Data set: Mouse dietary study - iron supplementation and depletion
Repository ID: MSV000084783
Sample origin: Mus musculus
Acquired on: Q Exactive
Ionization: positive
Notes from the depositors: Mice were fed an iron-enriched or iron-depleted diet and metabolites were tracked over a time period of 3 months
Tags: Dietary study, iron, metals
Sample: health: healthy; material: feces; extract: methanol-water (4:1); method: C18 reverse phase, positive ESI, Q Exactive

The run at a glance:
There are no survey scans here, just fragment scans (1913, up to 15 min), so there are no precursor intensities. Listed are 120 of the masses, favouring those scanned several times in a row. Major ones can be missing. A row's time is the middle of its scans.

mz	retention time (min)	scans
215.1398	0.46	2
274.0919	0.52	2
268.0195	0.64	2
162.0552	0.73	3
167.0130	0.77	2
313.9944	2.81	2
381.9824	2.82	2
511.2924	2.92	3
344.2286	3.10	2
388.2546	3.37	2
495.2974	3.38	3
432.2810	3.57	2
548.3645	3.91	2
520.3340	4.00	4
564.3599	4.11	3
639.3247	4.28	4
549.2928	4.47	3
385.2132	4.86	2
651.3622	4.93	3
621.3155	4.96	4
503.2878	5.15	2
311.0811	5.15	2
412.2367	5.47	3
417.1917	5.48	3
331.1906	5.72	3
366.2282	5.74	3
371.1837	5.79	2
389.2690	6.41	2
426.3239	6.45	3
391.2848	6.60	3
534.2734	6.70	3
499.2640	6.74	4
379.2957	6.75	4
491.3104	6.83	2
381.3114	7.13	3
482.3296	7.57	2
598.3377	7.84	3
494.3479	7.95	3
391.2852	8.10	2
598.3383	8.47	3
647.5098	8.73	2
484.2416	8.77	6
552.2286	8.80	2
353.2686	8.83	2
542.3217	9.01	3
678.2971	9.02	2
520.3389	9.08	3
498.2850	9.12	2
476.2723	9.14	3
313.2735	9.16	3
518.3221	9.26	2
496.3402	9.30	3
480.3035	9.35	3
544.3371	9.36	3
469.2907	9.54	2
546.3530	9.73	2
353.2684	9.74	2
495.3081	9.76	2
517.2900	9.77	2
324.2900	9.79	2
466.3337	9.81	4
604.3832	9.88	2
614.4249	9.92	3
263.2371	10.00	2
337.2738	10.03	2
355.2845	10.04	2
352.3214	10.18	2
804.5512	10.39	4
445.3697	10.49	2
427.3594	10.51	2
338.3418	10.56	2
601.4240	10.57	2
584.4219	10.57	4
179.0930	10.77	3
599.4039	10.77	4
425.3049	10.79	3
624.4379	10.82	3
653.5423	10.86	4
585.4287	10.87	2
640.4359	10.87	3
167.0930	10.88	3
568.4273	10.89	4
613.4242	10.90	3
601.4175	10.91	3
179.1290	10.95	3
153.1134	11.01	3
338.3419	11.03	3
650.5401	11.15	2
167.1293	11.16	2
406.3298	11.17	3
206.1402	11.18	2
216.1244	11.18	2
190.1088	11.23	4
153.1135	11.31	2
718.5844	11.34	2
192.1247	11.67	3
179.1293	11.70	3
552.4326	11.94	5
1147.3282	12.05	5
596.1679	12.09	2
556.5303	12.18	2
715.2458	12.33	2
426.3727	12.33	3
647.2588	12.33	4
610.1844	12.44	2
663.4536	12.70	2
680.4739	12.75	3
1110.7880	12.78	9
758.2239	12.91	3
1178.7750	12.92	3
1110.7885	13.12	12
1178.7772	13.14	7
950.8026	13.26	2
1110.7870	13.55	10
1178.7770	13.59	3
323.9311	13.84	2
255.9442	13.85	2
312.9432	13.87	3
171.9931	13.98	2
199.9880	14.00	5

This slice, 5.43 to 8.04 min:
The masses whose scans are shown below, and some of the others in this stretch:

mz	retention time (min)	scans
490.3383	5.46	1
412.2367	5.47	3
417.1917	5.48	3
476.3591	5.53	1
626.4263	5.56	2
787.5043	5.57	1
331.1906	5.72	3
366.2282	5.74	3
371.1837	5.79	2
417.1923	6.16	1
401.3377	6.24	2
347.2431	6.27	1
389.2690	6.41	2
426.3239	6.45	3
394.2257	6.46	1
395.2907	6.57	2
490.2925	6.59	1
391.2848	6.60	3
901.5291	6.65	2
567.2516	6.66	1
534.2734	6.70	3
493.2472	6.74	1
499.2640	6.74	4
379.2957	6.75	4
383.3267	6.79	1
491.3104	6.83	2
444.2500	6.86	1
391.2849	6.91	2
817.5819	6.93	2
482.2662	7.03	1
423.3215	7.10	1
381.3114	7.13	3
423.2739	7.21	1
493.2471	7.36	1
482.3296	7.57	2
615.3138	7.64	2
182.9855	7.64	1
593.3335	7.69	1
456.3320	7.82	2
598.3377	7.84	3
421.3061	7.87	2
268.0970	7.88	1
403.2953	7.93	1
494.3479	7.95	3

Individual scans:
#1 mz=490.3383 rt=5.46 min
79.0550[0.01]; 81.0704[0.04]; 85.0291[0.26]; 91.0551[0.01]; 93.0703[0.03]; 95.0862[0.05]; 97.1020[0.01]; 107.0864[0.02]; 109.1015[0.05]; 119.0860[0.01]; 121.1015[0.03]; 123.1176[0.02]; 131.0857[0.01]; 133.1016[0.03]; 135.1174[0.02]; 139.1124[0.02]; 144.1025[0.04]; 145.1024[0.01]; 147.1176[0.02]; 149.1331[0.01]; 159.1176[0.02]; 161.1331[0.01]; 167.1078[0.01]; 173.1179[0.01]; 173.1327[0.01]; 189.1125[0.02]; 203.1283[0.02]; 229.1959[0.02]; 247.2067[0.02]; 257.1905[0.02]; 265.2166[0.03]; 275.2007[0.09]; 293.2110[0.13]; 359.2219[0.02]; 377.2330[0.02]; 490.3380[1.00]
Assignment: A weak lead: CAR 18:1;O4, C25H47NO8, [M+H]+.

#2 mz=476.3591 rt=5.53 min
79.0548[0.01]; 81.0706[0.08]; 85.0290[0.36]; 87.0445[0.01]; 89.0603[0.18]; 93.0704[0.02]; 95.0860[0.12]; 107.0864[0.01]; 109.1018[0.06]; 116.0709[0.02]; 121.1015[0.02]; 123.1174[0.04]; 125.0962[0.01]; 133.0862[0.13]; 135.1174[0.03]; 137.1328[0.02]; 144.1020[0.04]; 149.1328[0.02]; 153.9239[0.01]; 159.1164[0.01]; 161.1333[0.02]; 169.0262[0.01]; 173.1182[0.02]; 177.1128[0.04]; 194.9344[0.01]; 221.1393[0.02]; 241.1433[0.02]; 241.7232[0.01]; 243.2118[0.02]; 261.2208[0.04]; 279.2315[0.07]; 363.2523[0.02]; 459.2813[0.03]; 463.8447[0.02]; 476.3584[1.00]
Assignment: Fragments with one fitting formula: 133.0862 C6H13O3+, 95.0860 C7H11+, 89.0603 C4H9O2+, 85.0290 C4H5O2+, 81.0706 C6H9+. Often a marker: 133.0862 (polyethylene glycol unit), 89.0603 (polyethylene glycol unit); isomers are possible. Ranked ion formulas (unconfirmed): C25H50NO7+, score 0.65. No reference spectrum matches.

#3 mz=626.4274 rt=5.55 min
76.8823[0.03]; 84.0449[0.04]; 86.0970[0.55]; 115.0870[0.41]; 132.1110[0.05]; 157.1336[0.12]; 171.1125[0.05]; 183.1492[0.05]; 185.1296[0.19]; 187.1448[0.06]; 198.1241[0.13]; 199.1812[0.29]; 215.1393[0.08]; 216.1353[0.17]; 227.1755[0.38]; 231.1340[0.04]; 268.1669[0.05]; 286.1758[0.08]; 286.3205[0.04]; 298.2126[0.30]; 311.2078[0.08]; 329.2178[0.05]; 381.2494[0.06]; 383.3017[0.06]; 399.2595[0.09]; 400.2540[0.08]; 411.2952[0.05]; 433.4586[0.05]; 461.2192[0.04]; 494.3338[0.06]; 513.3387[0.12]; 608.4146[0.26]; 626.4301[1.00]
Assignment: Fragments with one fitting formula: 157.1336 C8H17N2O+, 115.0870 C5H11N2O+, 86.0970 C5H12N+, 84.0449 C4H6NO+. Often a marker: 86.0970 (leucine or isoleucine immonium); isomers are possible. Formula: undetermined. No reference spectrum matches.

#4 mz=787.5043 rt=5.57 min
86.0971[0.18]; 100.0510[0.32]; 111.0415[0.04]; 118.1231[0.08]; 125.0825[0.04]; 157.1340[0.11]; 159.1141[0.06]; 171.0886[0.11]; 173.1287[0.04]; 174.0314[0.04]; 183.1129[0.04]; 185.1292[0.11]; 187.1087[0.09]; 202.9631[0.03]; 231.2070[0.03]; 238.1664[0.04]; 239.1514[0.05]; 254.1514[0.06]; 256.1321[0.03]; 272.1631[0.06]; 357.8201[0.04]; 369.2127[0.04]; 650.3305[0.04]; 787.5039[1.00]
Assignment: Fragments with one fitting formula: 157.1340 C8H17N2O+, 125.0825 C5H9N4+, 118.1231 C6H16NO+, 100.0510 C3H6N3O+, 86.0971 C5H12N+. Often a marker: 86.0971 (leucine or isoleucine immonium); isomers are possible. Formula: undetermined. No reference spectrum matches.

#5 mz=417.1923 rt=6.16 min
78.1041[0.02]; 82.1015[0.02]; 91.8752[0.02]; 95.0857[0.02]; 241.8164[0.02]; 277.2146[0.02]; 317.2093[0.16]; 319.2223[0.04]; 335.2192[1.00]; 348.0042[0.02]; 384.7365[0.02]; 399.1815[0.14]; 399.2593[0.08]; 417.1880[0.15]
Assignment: Neutral losses: H2O to 399.1815. C18H34NaO7S+; most likely C18H34O7S as [M+Na]+. No structure assigned. This ion alone may not settle the call.

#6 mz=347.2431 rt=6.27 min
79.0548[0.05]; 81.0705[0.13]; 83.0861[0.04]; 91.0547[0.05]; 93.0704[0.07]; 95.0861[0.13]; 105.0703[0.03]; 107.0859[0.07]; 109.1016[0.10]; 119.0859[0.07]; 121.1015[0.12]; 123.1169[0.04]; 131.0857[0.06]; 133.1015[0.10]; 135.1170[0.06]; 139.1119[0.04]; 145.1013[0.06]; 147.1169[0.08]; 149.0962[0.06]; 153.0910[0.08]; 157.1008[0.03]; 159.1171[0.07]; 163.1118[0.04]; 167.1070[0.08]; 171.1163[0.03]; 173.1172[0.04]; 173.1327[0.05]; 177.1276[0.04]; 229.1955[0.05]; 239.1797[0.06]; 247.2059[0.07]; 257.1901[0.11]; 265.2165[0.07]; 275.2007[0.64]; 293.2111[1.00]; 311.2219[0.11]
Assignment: Neutral losses: 2 H2O to 311.2219, 3 H2O to 293.2111. C18H35O6+; most likely C18H34O6 as [M+H]+. No structure assigned.

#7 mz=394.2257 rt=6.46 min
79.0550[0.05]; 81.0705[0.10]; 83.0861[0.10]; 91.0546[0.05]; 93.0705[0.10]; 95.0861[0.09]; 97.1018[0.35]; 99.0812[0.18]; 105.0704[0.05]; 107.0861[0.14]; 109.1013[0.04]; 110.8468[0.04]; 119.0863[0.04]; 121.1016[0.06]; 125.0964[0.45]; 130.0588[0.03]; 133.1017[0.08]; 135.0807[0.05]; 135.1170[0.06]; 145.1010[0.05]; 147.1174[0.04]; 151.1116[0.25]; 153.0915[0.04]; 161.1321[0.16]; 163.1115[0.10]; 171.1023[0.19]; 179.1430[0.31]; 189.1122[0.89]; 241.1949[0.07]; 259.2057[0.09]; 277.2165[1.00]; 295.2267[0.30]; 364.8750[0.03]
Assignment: Fragments with one fitting formula: 171.1023 C9H15O3+, 125.0964 C8H13O+, 107.0861 C8H11+, 99.0812 C6H11O+, 97.1018 C7H13+. Formula: undetermined. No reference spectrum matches.

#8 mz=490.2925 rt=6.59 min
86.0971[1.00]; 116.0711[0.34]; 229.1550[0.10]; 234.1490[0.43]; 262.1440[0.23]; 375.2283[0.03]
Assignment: C26H40N3O6+; most likely C26H39N3O6 as [M+H]+. No structure assigned.

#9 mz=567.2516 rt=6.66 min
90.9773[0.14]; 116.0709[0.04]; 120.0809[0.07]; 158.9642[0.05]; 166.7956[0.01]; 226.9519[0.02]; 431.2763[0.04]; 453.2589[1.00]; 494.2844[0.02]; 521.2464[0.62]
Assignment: Neutral losses: CH2O2 to 521.2464. Fragments with one fitting formula: 120.0809 C8H10N+. Formula: undetermined. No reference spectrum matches.

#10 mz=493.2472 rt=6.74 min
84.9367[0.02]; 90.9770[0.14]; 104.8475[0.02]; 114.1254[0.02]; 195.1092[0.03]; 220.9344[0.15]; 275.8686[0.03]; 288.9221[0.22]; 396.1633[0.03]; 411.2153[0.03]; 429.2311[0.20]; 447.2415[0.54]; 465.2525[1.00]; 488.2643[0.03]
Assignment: Neutral losses: CO to 465.2525, CH2O2 to 447.2415, CH2O2 + H2O to 429.2311. Formula: undetermined. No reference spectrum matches.

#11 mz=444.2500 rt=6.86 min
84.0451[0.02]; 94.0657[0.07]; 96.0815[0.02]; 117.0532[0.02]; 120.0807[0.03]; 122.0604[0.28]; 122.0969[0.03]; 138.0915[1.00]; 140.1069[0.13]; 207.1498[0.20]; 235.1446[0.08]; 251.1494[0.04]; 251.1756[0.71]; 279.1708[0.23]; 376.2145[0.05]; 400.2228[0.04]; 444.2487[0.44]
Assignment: Ranked ion formulas (unconfirmed): C24H34N3O5+, score 0.71. The first would be C24H33N3O5 as [M+H]+. Assuming C24H34N3O5+: peaks explained: 279.1708 C15H23N2O3+, 251.1756 C14H23N2O2+, 207.1498 C12H19N2O+, 140.1069 C8H14NO+, 138.0915 C8H12NO+, 122.0604 C7H8NO+. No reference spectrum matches.

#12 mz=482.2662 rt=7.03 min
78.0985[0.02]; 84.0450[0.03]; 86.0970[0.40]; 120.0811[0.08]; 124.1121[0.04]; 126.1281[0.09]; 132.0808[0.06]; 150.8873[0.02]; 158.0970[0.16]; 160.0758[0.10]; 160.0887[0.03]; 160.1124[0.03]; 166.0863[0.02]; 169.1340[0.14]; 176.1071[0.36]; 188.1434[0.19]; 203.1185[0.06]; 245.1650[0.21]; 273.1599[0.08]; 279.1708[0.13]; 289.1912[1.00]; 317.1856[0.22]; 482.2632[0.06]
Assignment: Fragments with one fitting formula: 169.1340 C9H17N2O+, 158.0970 C11H12N+, 126.1281 C8H16N+, 120.0811 C8H10N+, 86.0970 C5H12N+. Often a marker: 86.0970 (leucine or isoleucine immonium); isomers are possible. Formula: undetermined. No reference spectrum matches.

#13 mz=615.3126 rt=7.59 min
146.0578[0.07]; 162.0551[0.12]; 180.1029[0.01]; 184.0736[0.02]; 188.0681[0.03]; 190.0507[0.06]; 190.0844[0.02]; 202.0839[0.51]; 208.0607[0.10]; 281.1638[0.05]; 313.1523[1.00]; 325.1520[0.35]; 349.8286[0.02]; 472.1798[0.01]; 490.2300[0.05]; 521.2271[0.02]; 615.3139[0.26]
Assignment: Likely Urobilinogen, CCC1=C(C)C(Cc2[nH]c(Cc3[nH]c(CC4NC(=O)C(C)=C4CC)c(C)c3CCC(=O)O)c(CCC(=O)O)c2C)NC1=O (C33H44N4O6, [M+Na]+).
Ranked candidates for C33H44N4O6 [M+Na]+: Urobilinogen, CCC1=C(C)C(Cc2[nH]c(Cc3[nH]c(CC4NC(=O)C(C)=C4CC)c(C)c3CCC(=O)O)c(CCC(=O)O)c2C)NC1=O 73%; CCC1=C(C)C(Cc2[nH]c(Cc3[nH]c(CC4NC(=O)C(CC)=C4C)c(C)c3CCC(=O)O)c(CCC(=O)O)c2C)NC1=O 8%; something else 19%

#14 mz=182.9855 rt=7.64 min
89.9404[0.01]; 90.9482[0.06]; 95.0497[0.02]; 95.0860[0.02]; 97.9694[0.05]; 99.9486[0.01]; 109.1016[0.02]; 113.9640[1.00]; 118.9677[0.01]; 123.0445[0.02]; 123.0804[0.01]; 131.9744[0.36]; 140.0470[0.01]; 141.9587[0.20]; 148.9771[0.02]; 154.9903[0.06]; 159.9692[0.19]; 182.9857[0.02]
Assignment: Likely inorganic or metal-containing ion.

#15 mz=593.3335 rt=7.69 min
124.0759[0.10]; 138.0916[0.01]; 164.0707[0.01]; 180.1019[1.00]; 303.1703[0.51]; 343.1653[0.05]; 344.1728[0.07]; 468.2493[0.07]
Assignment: Comes out with scan 13, and together they fit one molecule, C33H44N4O6, as [M+Na]+ there and [M+H]+ here. Likely Urobilinogen, CCC1=C(C)C(Cc2[nH]c(Cc3[nH]c(CC4NC(=O)C(C)=C4CC)c(C)c3CCC(=O)O)c(CCC(=O)O)c2C)NC1=O (C33H44N4O6, [M+H]+). Class: Tetrapyrroles and derivatives.
Ranked candidates for C33H44N4O6 [M+H]+: Urobilinogen, CCC1=C(C)C(Cc2[nH]c(Cc3[nH]c(CC4NC(=O)C(C)=C4CC)c(C)c3CCC(=O)O)c(CCC(=O)O)c2C)NC1=O 71%; CCC1=C(C)C(Cc2[nH]c(Cc3[nH]c(CC4NC(=O)C(CC)=C4C)c(C)c3CCC(=O)O)c(CCC(=O)O)c2C)NC1=O 6%; something else 23%

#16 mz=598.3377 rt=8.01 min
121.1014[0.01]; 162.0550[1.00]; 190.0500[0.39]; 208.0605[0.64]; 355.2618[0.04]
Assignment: Ranked ion formulas (unconfirmed): C34H48NO8+, score 0.77. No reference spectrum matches.

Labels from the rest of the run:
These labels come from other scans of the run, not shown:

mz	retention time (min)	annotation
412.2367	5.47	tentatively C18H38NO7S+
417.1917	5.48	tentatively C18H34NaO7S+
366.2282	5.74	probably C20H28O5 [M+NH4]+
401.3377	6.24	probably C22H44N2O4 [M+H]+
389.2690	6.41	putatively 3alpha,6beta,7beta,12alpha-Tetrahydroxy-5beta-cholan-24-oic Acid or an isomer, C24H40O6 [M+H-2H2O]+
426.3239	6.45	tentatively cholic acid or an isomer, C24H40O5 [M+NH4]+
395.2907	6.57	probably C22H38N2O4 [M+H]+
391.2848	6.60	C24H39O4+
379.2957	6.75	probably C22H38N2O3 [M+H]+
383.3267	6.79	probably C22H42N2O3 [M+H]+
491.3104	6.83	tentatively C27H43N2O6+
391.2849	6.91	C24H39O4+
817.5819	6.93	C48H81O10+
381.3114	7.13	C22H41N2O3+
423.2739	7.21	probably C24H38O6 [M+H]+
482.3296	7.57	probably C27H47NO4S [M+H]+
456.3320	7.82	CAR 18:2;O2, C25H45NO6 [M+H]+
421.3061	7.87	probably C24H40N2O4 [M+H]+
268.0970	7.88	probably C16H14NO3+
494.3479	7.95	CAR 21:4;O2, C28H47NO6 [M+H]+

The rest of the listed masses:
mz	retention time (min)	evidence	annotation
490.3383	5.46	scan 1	tentatively CAR 18:1;O4, C25H47NO8 [M+H]+
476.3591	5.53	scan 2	not assigned
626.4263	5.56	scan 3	not assigned
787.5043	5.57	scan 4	not assigned
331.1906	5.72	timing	probably [M+H-H2O]+ of the molecule that gives 366.2282 (C20H28O5)
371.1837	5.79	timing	probably [M+Na]+ of the molecule that gives 366.2282 (C20H28O5)
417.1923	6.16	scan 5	probably C18H34O7S [M+Na]+
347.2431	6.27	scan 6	probably C18H34O6 [M+H]+
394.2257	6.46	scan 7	not assigned
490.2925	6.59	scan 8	probably C26H39N3O6 [M+H]+
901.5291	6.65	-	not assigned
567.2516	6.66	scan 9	not assigned
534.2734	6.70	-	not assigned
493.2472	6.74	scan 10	not assigned
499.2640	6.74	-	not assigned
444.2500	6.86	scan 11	not assigned
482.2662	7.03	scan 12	not assigned
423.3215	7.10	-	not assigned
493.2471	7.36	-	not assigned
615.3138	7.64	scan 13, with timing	probably [M+Na]+ of the molecule that gives 593.3335 (likely Urobilinogen)
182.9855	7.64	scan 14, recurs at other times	probably an inorganic or metal-containing ion (perhaps background, or a peak's tail)
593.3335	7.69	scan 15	likely Urobilinogen, C33H44N4O6 [M+H]+
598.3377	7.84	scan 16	not assigned
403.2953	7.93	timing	probably [M+H-H2O]+ of the molecule that gives 421.3061 (C24H40N2O4)

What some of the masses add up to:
- At 5.74 min, 3 masses probably come from one molecule, C20H28O5: 366.2282 [M+NH4]+, 371.1837 [M+Na]+ and 331.1906 [M+H-H2O]+.
- At 7.69 min, 2 masses probably come from one molecule, likely Urobilinogen (C33H44N4O6): 593.3335 [M+H]+ and 615.3138 [M+Na]+.
- At 7.87 min, 2 masses probably come from one molecule, C24H40N2O4: 421.3061 [M+H]+ and 403.2953 [M+H-H2O]+.